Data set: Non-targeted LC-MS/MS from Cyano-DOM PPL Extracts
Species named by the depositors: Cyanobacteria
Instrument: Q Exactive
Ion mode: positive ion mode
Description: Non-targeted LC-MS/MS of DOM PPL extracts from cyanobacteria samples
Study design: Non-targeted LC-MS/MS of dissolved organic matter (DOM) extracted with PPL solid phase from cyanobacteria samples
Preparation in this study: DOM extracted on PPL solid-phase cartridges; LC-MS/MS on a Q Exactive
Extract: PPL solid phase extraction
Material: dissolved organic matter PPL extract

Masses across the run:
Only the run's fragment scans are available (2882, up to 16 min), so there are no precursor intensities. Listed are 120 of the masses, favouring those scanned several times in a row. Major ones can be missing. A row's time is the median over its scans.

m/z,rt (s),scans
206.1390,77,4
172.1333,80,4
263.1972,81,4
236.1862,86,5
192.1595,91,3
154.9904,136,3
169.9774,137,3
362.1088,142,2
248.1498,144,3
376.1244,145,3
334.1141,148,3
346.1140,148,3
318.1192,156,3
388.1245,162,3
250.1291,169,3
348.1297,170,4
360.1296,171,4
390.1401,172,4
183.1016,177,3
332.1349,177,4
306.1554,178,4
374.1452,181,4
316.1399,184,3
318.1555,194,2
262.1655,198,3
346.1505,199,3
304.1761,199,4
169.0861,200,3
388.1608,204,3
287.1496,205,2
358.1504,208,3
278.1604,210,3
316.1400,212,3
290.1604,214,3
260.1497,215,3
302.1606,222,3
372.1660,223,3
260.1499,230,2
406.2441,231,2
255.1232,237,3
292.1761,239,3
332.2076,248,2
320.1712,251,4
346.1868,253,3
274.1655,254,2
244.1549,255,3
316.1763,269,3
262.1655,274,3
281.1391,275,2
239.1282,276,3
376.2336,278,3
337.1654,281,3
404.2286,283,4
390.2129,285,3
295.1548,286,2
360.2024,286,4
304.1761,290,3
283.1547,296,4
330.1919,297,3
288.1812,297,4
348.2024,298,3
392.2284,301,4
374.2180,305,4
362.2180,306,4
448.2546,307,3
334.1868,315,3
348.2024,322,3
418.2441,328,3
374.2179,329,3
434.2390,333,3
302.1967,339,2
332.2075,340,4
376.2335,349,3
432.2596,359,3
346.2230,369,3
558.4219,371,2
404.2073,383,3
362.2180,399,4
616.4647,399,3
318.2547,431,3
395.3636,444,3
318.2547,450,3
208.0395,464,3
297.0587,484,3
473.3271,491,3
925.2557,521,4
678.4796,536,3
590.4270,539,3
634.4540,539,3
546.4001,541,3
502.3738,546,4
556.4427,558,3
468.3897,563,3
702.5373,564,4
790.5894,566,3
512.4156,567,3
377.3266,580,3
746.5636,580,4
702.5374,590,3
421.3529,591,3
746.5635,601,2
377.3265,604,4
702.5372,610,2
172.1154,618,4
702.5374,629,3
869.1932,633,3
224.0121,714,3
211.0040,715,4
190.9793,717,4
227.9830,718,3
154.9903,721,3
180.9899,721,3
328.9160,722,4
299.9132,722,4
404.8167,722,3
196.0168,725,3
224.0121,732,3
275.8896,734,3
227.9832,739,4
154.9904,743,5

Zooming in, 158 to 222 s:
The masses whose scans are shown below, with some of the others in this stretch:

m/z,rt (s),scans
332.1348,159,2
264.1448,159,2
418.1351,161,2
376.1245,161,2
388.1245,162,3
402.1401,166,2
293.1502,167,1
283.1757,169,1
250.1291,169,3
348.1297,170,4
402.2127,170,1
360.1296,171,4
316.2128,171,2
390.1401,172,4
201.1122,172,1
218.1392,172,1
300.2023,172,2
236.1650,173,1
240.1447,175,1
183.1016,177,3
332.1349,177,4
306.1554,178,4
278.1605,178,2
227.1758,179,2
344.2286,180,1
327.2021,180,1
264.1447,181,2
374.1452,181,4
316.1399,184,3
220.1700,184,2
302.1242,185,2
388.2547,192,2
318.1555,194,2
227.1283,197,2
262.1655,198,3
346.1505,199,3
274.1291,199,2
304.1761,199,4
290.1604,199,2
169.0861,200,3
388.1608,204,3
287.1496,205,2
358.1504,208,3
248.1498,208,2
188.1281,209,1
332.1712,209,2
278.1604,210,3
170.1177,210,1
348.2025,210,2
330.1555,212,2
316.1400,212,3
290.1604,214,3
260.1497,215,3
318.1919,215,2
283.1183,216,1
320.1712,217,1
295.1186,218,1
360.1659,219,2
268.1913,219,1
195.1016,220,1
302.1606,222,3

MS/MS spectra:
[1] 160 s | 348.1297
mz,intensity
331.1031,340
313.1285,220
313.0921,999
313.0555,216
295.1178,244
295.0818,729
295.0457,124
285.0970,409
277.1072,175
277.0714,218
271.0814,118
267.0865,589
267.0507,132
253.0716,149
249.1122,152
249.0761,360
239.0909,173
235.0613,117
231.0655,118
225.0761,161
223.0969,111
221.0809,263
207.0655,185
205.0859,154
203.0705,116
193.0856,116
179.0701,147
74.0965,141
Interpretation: C14H22NO9+; most likely C14H18O9 as [M+NH4]+. No structure assigned.
Annotated peaks: 179.0701 = C10H11O3+; 193.0856 = C11H13O3+; 203.0705 = C12H11O3+; 205.0859 = C12H13O3+; 207.0655 = C11H11O4+; 221.0809 = C12H13O4+; 223.0969 = C12H15O4+; 225.0761 = C11H13O5+; 231.0655 = C13H11O4+; 235.0613 = C12H11O5+; 239.0909 = C12H15O5+; 249.0761 = C13H13O5+; 253.0716 = C12H13O6+; 267.0507 = C12H11O7+; 267.0865 = C13H15O6+; 271.0814 = C12H15O7+ (loss of C2H7NO2); 277.0714 = C14H13O6+; 285.0970 = C13H17O7+ (loss of CH5NO2); 295.0818 = C14H15O7+ (loss of 2 H2O + NH3); 313.0921 = C14H17O8+ (loss of H2O + NH3); 331.1031 = C14H19O9+ (loss of NH3)

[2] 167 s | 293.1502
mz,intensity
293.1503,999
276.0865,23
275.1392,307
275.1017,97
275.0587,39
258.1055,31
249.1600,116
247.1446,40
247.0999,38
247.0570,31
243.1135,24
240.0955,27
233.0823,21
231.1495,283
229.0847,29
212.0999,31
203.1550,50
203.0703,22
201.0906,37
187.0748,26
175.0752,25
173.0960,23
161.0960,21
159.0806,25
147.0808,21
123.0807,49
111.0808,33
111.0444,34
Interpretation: C15H21N2O4+; most likely C15H20N2O4 as [M+H]+. No structure assigned.
Annotated peaks: 111.0444 = C6H7O2+; 111.0808 = C7H11O+; 123.0807 = C8H11O+; 147.0808 = C10H11O+; 159.0806 = C11H11O+; 161.0960 = C11H13O+; 173.0960 = C12H13O+; 175.0752 = C11H11O2+; 187.0748 = C12H11O2+; 201.0906 = C13H13O2+ (loss of C2H8N2O2); 203.0703 = C12H11O3+ (loss of C3H10N2O); 203.1550 = C13H19N2+ (loss of C2H2O4); 229.0847 = C14H13O3+; 231.1495 = C14H19N2O+ (loss of CH2O3); 233.0823 = C13H13O4+ (loss of C2H8N2); 243.1135 = C14H15N2O2+; 247.1446 = C14H19N2O2+ (loss of CH2O2); 249.1600 = C14H21N2O2+ (loss of CO2); 275.1392 = C15H19N2O3+ (loss of H2O); 293.1503 = C15H21N2O4+ (precursor)

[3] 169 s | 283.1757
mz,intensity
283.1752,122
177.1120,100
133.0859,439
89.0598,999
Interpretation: Hexaethylene glycol, C12H26O7, [M+H]+, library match (level 2). SMILES C(O)COCCOCCOCCOCCOCCO. Compound class: Organic oxygen compounds > Organooxygen compounds.
Annotated peaks: 89.0598 = C4H9O2+ from *CCOCCO; 133.0859 = C6H13O3+ from *CCOCCOCCO; 177.1120 = C8H17O4+ from *CCOCCOCCOCCO; 283.1752 = C12H27O7+ (precursor)

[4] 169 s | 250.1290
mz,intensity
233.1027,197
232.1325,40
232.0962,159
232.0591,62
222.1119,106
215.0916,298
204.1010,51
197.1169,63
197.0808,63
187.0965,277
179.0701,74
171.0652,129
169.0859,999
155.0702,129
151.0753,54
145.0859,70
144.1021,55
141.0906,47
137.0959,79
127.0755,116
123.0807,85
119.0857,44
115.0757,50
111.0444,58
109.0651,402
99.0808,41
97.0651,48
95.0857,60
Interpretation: C10H20NO6+; most likely C10H16O6 as [M+NH4]+. No structure assigned.
Annotated peaks: 95.0857 = C7H11+; 97.0651 = C6H9O+; 99.0808 = C6H11O+; 109.0651 = C7H9O+; 111.0444 = C6H7O2+; 115.0757 = C6H11O2+; 119.0857 = C9H11+; 123.0807 = C8H11O+; 127.0755 = C7H11O2+; 137.0959 = C9H13O+; 141.0906 = C8H13O2+; 145.0859 = C7H13O3+; 151.0753 = C9H11O2+; 155.0702 = C8H11O3+; 169.0859 = C9H13O3+; 171.0652 = C8H11O4+; 179.0701 = C10H11O3+; 187.0965 = C9H15O4+ (loss of CH5NO2); 197.0808 = C10H13O4+ (loss of 2 H2O + NH3); 215.0916 = C10H15O5+ (loss of H2O + NH3); 233.1027 = C10H17O6+ (loss of NH3)

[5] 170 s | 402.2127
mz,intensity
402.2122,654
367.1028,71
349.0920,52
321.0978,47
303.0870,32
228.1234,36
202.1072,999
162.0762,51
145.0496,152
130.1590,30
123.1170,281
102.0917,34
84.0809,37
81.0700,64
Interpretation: C19H32NO8+; most likely C19H31NO8 as [M+H]+. No structure assigned. Likely class: Carboxylic acids and derivatives.
Annotated peaks: 81.0700 = C6H9+; 123.1170 = C9H15+; 145.0496 = C6H9O4+; 162.0762 = C6H12NO4+; 202.1072 = C9H16NO4+; 402.2122 = C19H32NO8+ (precursor)
Ranked candidates for C19H31NO8 [M+H]+: CC1(C)CC(OC(=O)CCC(=O)O)CC(C)(C)N1CCOC(=O)CCC(=O)O (in silico) (0.22); none of these (0.78)

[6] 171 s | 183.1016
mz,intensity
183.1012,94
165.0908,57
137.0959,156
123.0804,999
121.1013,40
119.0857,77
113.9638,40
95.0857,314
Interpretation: The ion is C10H15O3+.
Annotated peaks: 95.0857 = C7H11+ (loss of C3H4O3); 119.0857 = C9H11+ (loss of CH2O2 + H2O); 123.0804 = C8H11O+ (loss of C2H4O2); 137.0959 = C9H13O+ (loss of CH2O2); 165.0908 = C10H13O2+ (loss of H2O); 183.1012 = C10H15O3+ (precursor)

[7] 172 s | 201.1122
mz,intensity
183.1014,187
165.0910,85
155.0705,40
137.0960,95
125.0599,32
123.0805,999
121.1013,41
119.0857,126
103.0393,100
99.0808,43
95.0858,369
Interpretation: The ion is C10H17O4+.
Annotated peaks: 95.0858 = C7H11+; 99.0808 = C6H11O+; 103.0393 = C4H7O3+ (loss of C6H10O); 119.0857 = C9H11+; 121.1013 = C9H13+ (loss of CH4O4); 123.0805 = C8H11O+ (loss of C2H6O3); 137.0960 = C9H13O+ (loss of CH2O2 + H2O); 165.0910 = C10H13O2+ (loss of 2 H2O); 183.1014 = C10H15O3+ (loss of H2O)

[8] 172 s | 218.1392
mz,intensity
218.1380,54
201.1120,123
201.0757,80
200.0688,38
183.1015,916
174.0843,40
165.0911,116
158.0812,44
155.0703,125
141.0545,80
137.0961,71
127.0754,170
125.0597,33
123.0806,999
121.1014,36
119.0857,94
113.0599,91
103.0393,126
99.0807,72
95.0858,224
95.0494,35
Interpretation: The ion is C10H20NO4+.
Annotated peaks: 95.0858 = C7H11+; 99.0807 = C6H11O+; 103.0393 = C4H7O3+; 113.0599 = C6H9O2+; 119.0857 = C9H11+; 123.0806 = C8H11O+; 127.0754 = C7H11O2+ (loss of C3H9NO2); 137.0961 = C9H13O+; 141.0545 = C7H9O3+; 155.0703 = C8H11O3+; 158.0812 = C7H12NO3+ (loss of C3H8O); 165.0911 = C10H13O2+ (loss of 2 H2O + NH3); 183.1015 = C10H15O3+ (loss of H2O + NH3); 201.1120 = C10H17O4+ (loss of NH3); 218.1380 = C10H20NO4+ (precursor)

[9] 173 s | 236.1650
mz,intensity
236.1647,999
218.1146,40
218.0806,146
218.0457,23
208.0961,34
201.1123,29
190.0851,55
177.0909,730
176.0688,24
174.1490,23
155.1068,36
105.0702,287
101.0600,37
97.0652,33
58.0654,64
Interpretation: The ion is C14H22NO2+.
Annotated peaks: 58.0654 = C3H8N+; 97.0652 = C6H9O+; 101.0600 = C5H9O2+; 105.0702 = C8H9+; 155.1068 = C9H15O2+ (loss of C5H7N); 177.0909 = C11H13O2+ (loss of C3H9N); 236.1647 = C14H22NO2+ (precursor)

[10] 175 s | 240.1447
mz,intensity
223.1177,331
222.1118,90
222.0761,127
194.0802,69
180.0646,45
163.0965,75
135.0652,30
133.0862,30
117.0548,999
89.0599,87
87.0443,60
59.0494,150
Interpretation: C9H22NO6+; most likely C9H18O6 as [M+NH4]+. No structure assigned. Likely class: Carboxylic acids and derivatives.
Annotated peaks: 59.0494 = C3H7O+; 87.0443 = C4H7O2+; 89.0599 = C4H9O2+; 117.0548 = C5H9O3+; 163.0965 = C7H15O4+ (loss of C2H7NO2); 223.1177 = C9H19O6+ (loss of NH3)
Ranked candidates for C9H18O6 [M+NH4]+: methyl 2-[2-[2-(2-hydroxyethoxy)ethoxy]ethoxy]acetate, COC(=O)COCCOCCOCCO (0.44); 2-[2-(2-hydroxyethoxy)ethoxy]ethyl 2-methoxyacetate, COCC(=O)OCCOCCOCCO (0.04); none of these (0.52)

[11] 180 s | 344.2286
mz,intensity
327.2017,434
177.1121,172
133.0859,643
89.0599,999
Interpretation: C14H30O8, seen as [M+NH4]+; assigned to heptaethylene glycol, OCCOCCOCCOCCOCCOCCOCCO. Likely class: Organooxygen compounds.
Annotated peaks: 89.0599 = C4H9O2+ from *CCOCCO; 133.0859 = C6H13O3+ from *CCOCCOCCO; 177.1121 = C8H17O4+ from *CCOCCOCCOCCO; 327.2017 = C14H31O8+ (loss of NH3)
Ranked candidates for C14H30O8 [M+NH4]+: heptaethylene glycol, OCCOCCOCCOCCOCCOCCOCCO (0.96); none of these (0.04)

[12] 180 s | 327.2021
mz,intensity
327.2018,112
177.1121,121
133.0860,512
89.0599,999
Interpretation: Comes out with scan 11, and the two masses fit one molecule, C14H30O8, as [M+NH4]+ there and [M+H]+ here. The ion is then C14H31O8+.
Annotated peaks: 89.0599 = C4H9O2+; 133.0860 = C6H13O3+; 177.1121 = C8H17O4+; 327.2018 = C14H31O8+ (precursor)

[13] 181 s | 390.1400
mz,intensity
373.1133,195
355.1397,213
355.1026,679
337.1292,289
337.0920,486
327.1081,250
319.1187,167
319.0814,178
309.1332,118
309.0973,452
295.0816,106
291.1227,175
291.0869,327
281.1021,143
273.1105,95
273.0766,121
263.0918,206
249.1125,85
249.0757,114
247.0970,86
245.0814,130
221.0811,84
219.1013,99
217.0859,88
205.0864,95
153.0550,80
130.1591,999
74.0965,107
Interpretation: The ion is C16H24NO10+.
Annotated peaks: 153.0550 = C8H9O3+; 205.0864 = C12H13O3+; 217.0859 = C13H13O3+; 219.1013 = C13H15O3+; 221.0811 = C12H13O4+; 245.0814 = C14H13O4+; 247.0970 = C14H15O4+; 249.0757 = C13H13O5+; 249.1125 = C14H17O4+; 263.0918 = C14H15O5+; 273.0766 = C15H13O5+; 281.1021 = C14H17O6+; 291.0869 = C15H15O6+; 295.0816 = C14H15O7+; 309.0973 = C15H17O7+; 319.0814 = C16H15O7+; 327.1081 = C15H19O8+ (loss of CH5NO2); 337.0920 = C16H17O8+ (loss of 2 H2O + NH3); 355.1026 = C16H19O9+ (loss of H2O + NH3); 373.1133 = C16H21O10+ (loss of NH3)

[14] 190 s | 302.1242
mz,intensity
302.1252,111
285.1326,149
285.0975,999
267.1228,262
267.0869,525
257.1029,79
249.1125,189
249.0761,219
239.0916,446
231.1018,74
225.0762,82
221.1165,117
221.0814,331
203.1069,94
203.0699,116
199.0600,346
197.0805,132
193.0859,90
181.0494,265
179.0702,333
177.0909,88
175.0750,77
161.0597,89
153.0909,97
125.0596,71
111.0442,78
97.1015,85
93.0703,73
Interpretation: C13H20NO7+; most likely C13H16O7 as [M+NH4]+. No structure assigned.
Annotated peaks: 93.0703 = C7H9+; 97.1015 = C7H13+; 111.0442 = C6H7O2+; 125.0596 = C7H9O2+; 153.0909 = C9H13O2+; 161.0597 = C10H9O2+; 175.0750 = C11H11O2+; 177.0909 = C11H13O2+; 179.0702 = C10H11O3+; 181.0494 = C9H9O4+; 193.0859 = C11H13O3+; 197.0805 = C10H13O4+; 199.0600 = C9H11O5+; 203.0699 = C12H11O3+; 221.0814 = C12H13O4+; 225.0762 = C11H13O5+ (loss of C2H7NO2); 239.0916 = C12H15O5+ (loss of CH5NO2); 249.0761 = C13H13O5+ (loss of 2 H2O + NH3); 257.1029 = C12H17O6+ (loss of CH3NO); 267.0869 = C13H15O6+ (loss of H2O + NH3); 285.0975 = C13H17O7+ (loss of NH3); 302.1252 = C13H20NO7+ (precursor)

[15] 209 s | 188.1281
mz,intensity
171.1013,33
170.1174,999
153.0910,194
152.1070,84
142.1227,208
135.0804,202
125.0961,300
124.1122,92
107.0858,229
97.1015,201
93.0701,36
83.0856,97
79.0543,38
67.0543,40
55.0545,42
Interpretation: [M+H]+ of C9H17NO3; best candidate, uncertain: 9-amino-9-oxononanoic acid, NC(=O)CCCCCCCC(=O)O. Likely class: Fatty Acyls.
Annotated peaks: 55.0545 = C4H7+; 67.0543 = C5H7+; 83.0856 = C6H11+; 97.1015 = C7H13+ (loss of C2H5NO3); 107.0858 = C8H11+; 124.1122 = C8H14N+ (loss of CH2O2 + H2O); 125.0961 = C8H13O+ (loss of CH5NO2); 135.0804 = C9H11O+ (loss of 2 H2O + NH3); 142.1227 = C8H16NO+ (loss of CH2O2); 152.1070 = C9H14NO+ (loss of 2 H2O); 153.0910 = C9H13O2+ (loss of H2O + NH3); 170.1174 = C9H16NO2+ (loss of H2O)
Ranked candidates for C9H17NO3 [M+H]+: 9-amino-9-oxononanoic acid, NC(=O)CCCCCCCC(=O)O (0.53); 8-amino-7-oxononanoic acid, CC(N)C(=O)CCCCCC(=O)O (0.07); 8-amino-2-methyl-8-oxooctanoic acid, CC(CCCCCC(N)=O)C(=O)O (0.05); none of these (0.35)

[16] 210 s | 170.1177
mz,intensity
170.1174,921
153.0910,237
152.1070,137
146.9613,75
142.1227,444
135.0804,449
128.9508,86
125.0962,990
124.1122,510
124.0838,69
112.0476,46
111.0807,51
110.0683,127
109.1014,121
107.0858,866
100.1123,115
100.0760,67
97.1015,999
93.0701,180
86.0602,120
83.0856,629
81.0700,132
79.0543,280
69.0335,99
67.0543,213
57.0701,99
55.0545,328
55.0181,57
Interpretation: Appears at about the same time as scan 15, and together they fit one molecule, C9H17NO3, as [M+H]+ there and [M+H-H2O]+ here. So this ion is probably C9H16NO2+.
Annotated peaks: 55.0181 = C3H3O+; 55.0545 = C4H7+; 57.0701 = C4H9+; 67.0543 = C5H7+; 69.0335 = C4H5O+; 79.0543 = C6H7+ (loss of C3H9NO2); 81.0700 = C6H9+ (loss of C3H7NO2); 83.0856 = C6H11+ (loss of C3H5NO2); 86.0602 = C4H8NO+ (loss of C5H8O); 93.0701 = C7H9+ (loss of C2H7NO2); 97.1015 = C7H13+ (loss of C2H3NO2); 100.0760 = C5H10NO+ (loss of C4H6O); 100.1123 = C6H14N+ (loss of C3H2O2); 107.0858 = C8H11+ (loss of CH5NO2); 109.1014 = C8H13+ (loss of CH3NO2); 111.0807 = C7H11O+ (loss of C2H5NO); 124.1122 = C8H14N+ (loss of CH2O2); 125.0962 = C8H13O+ (loss of CH3NO); 135.0804 = C9H11O+ (loss of H2O + NH3); 142.1227 = C8H16NO+ (loss of CO); 152.1070 = C9H14NO+ (loss of H2O); 153.0910 = C9H13O2+ (loss of NH3); 170.1174 = C9H16NO2+ (precursor)

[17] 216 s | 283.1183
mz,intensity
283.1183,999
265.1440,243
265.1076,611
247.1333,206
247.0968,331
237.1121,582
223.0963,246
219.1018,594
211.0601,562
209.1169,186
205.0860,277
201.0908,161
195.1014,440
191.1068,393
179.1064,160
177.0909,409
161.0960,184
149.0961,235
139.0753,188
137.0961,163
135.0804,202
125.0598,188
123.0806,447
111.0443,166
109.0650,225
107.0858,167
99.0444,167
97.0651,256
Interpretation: The ion is C14H19O6+.
Annotated peaks: 97.0651 = C6H9O+; 99.0444 = C5H7O2+; 107.0858 = C8H11+; 109.0650 = C7H9O+; 111.0443 = C6H7O2+; 123.0806 = C8H11O+; 125.0598 = C7H9O2+; 135.0804 = C9H11O+; 137.0961 = C9H13O+; 139.0753 = C8H11O2+; 149.0961 = C10H13O+; 161.0960 = C11H13O+; 177.0909 = C11H13O2+; 179.1064 = C11H15O2+; 191.1068 = C12H15O2+ (loss of C2H4O4); 195.1014 = C11H15O3+ (loss of C3H4O3); 201.0908 = C13H13O2+; 205.0860 = C12H13O3+ (loss of C2H6O3); 209.1169 = C12H17O3+ (loss of C2H2O3); 211.0601 = C10H11O5+ (loss of C4H8O); 219.1018 = C13H15O3+ (loss of CH2O2 + H2O); 223.0963 = C12H15O4+ (loss of C2H4O2); 237.1121 = C13H17O4+ (loss of CH2O2); 247.0968 = C14H15O4+ (loss of 2 H2O); 265.1076 = C14H17O5+ (loss of H2O); 283.1183 = C14H19O6+ (precursor)

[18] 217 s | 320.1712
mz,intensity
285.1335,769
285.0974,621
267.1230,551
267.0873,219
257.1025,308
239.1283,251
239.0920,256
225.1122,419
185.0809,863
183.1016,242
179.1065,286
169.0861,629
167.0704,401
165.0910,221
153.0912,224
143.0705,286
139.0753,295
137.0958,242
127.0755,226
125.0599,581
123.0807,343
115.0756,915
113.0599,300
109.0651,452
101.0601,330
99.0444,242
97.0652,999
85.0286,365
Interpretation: C14H26NO7+; most likely C14H22O7 as [M+NH4]+. No structure assigned.
Annotated peaks: 85.0286 = C4H5O2+; 97.0652 = C6H9O+; 99.0444 = C5H7O2+; 101.0601 = C5H9O2+; 109.0651 = C7H9O+; 113.0599 = C6H9O2+; 115.0756 = C6H11O2+; 123.0807 = C8H11O+; 125.0599 = C7H9O2+; 127.0755 = C7H11O2+; 137.0958 = C9H13O+; 139.0753 = C8H11O2+; 143.0705 = C7H11O3+; 153.0912 = C9H13O2+; 165.0910 = C10H13O2+; 167.0704 = C9H11O3+; 169.0861 = C9H13O3+; 179.1065 = C11H15O2+; 183.1016 = C10H15O3+; 185.0809 = C9H13O4+; 225.1122 = C12H17O4+; 239.0920 = C12H15O5+; 239.1283 = C13H19O4+; 257.1025 = C12H17O6+; 267.1230 = C14H19O5+ (loss of 2 H2O + NH3); 285.1335 = C14H21O6+ (loss of H2O + NH3)

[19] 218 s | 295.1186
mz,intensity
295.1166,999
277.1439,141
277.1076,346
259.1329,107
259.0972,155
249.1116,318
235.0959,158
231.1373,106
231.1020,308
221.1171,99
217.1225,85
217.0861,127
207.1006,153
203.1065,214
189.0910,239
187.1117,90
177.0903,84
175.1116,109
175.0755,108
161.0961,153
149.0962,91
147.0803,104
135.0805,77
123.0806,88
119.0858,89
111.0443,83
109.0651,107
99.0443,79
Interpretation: The ion is C15H19O6+.
Annotated peaks: 99.0443 = C5H7O2+; 109.0651 = C7H9O+; 111.0443 = C6H7O2+; 119.0858 = C9H11+; 123.0806 = C8H11O+; 135.0805 = C9H11O+; 147.0803 = C10H11O+; 149.0962 = C10H13O+; 161.0961 = C11H13O+; 175.0755 = C11H11O2+; 175.1116 = C12H15O+; 177.0903 = C11H13O2+; 187.1117 = C13H15O+; 189.0910 = C12H13O2+; 203.1065 = C13H15O2+ (loss of C2H4O4); 207.1006 = C12H15O3+ (loss of C3H4O3); 217.0861 = C13H13O3+ (loss of C2H6O3); 217.1225 = C14H17O2+ (loss of CH2O4); 221.1171 = C13H17O3+ (loss of C2H2O3); 231.1020 = C14H15O3+ (loss of CH2O2 + H2O); 235.0959 = C13H15O4+ (loss of C2H4O2); 249.1116 = C14H17O4+ (loss of CH2O2); 259.0972 = C15H15O4+ (loss of 2 H2O); 277.1076 = C15H17O5+ (loss of H2O); 295.1166 = C15H19O6+ (precursor)

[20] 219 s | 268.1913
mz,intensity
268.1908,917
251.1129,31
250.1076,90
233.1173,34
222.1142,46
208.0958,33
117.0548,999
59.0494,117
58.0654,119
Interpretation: C15H26NO3+; most likely C15H25NO3 as [M+H]+. No structure assigned.
Annotated peaks: 58.0654 = C3H8N+; 59.0494 = C3H7O+; 117.0548 = C5H9O3+; 268.1908 = C15H26NO3+ (precursor)

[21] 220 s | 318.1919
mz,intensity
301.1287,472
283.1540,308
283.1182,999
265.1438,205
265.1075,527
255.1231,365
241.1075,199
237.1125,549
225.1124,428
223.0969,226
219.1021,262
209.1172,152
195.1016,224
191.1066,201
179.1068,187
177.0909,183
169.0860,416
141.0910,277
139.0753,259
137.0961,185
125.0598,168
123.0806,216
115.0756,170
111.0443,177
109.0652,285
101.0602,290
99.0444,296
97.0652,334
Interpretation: Best ion formula, uncertain: C15H28NO6+.
Annotated peaks: 97.0652 = C6H9O+; 99.0444 = C5H7O2+; 101.0602 = C5H9O2+; 109.0652 = C7H9O+; 111.0443 = C6H7O2+; 115.0756 = C6H11O2+; 123.0806 = C8H11O+; 125.0598 = C7H9O2+; 137.0961 = C9H13O+; 139.0753 = C8H11O2+; 141.0910 = C8H13O2+; 169.0860 = C9H13O3+; 191.1066 = C12H15O2+; 209.1172 = C12H17O3+; 219.1021 = C13H15O3+; 223.0969 = C12H15O4+; 225.1124 = C12H17O4+; 237.1125 = C13H17O4+; 241.1075 = C12H17O5+; 255.1231 = C13H19O5+; 265.1438 = C15H21O4+ (loss of 2 H2O + NH3); 283.1540 = C15H23O5+ (loss of H2O + NH3)

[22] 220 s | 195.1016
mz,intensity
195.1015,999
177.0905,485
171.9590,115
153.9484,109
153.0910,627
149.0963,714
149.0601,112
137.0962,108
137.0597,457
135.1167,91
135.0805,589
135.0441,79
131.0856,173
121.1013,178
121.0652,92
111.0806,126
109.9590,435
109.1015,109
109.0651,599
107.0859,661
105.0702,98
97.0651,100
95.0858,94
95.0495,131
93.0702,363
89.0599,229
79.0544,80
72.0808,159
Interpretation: The ion is C11H15O3+.
Annotated peaks: 79.0544 = C6H7+; 93.0702 = C7H9+; 95.0495 = C6H7O+; 95.0858 = C7H11+; 97.0651 = C6H9O+ (loss of C5H6O2); 105.0702 = C8H9+ (loss of C3H6O3); 107.0859 = C8H11+ (loss of C3H4O3); 109.0651 = C7H9O+ (loss of C4H6O2); 109.1015 = C8H13+ (loss of C3H2O3); 111.0806 = C7H11O+ (loss of C4H4O2); 121.0652 = C8H9O+ (loss of C3H6O2); 121.1013 = C9H13+ (loss of C2H2O3); 131.0856 = C10H11+ (loss of CH2O2 + H2O); 135.0441 = C8H7O2+ (loss of C3H8O); 135.0805 = C9H11O+ (loss of C2H4O2); 137.0597 = C8H9O2+ (loss of C3H6O); 137.0962 = C9H13O+ (loss of C2H2O2); 149.0601 = C9H9O2+ (loss of C2H6O); 149.0963 = C10H13O+ (loss of CH2O2); 153.0910 = C9H13O2+ (loss of C2H2O); 177.0905 = C11H13O2+ (loss of H2O); 195.1015 = C11H15O3+ (precursor)

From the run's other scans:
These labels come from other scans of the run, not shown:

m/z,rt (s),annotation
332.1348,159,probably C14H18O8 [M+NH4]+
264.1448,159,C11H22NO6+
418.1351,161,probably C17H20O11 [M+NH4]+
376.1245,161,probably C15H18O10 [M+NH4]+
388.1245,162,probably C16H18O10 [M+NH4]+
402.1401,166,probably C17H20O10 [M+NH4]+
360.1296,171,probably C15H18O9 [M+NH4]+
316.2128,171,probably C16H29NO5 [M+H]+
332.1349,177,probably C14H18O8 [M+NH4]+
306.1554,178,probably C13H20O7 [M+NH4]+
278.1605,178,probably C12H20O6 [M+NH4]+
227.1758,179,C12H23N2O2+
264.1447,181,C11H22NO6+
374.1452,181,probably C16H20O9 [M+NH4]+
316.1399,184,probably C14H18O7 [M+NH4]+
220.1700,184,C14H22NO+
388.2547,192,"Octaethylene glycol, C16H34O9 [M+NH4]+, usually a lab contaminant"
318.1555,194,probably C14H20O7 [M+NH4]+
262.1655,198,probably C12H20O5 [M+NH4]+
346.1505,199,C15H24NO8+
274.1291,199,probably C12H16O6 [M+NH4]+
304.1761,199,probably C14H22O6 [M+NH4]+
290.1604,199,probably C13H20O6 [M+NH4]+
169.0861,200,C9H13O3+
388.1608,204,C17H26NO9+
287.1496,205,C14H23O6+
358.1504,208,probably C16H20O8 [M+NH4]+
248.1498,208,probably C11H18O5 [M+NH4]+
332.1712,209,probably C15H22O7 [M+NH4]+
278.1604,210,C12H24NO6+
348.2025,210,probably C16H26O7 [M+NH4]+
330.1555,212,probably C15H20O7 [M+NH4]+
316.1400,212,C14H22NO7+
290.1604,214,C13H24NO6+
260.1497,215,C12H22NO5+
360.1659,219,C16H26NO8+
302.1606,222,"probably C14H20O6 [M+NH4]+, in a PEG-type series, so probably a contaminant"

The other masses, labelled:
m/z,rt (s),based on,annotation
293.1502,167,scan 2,probably C15H20N2O4 [M+H]+
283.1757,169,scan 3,"putatively Hexaethylene glycol, C12H26O7 [M+H]+, usually a lab contaminant"
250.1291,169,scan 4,probably C10H16O6 [M+NH4]+
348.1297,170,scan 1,probably C14H18O9 [M+NH4]+
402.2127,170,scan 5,probably C19H31NO8 [M+H]+
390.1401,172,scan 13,C16H24NO10+
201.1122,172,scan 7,C10H17O4+
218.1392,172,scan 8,C10H20NO4+
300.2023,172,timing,"probably [M+NH4]+ of the molecule that gives 283.1757 (putatively Hexaethylene glycol), usually a lab contaminant"
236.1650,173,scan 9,C14H22NO2+
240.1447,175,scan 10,probably C9H18O6 [M+NH4]+
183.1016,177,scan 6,C10H15O3+
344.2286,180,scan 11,"heptaethylene glycol, C14H30O8 [M+NH4]+, usually a lab contaminant"
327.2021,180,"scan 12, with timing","probably [M+H]+ of the molecule that gives 344.2286 (heptaethylene glycol), usually a lab contaminant"
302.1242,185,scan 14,probably C13H16O7 [M+NH4]+
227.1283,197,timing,probably [M+H-H2O]+ of the molecule that gives 262.1655 (C12H20O5)
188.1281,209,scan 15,"tentatively 9-amino-9-oxononanoic acid, C9H17NO3 [M+H]+"
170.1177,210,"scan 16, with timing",probably [M+H-H2O]+ of the molecule that gives 188.1281 (tentatively 9-amino-9-oxononanoic acid)
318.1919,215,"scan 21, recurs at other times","tentatively C15H28NO6+ (perhaps background, or a peak's tail)"
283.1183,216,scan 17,C14H19O6+
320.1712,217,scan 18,probably C14H22O7 [M+NH4]+
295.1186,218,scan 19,C15H19O6+
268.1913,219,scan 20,probably C15H25NO3 [M+H]+
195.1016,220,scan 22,C11H15O3+

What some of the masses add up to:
- At 169 s, 2 masses probably come from one molecule, putatively Hexaethylene glycol (C12H26O7), usually a lab contaminant: 283.1757 [M+H]+ and 300.2023 [M+NH4]+.
- At 180 s, 2 masses probably come from one molecule, heptaethylene glycol (C14H30O8), usually a lab contaminant: 344.2286 [M+NH4]+ and 327.2021 [M+H]+.
- At 198 s, 2 masses probably come from one molecule, C12H20O5: 262.1655 [M+NH4]+ and 227.1283 [M+H-H2O]+.
- At 209 s, 2 masses probably come from one molecule, tentatively 9-amino-9-oxononanoic acid (C9H17NO3): 188.1281 [M+H]+ and 170.1177 [M+H-H2O]+.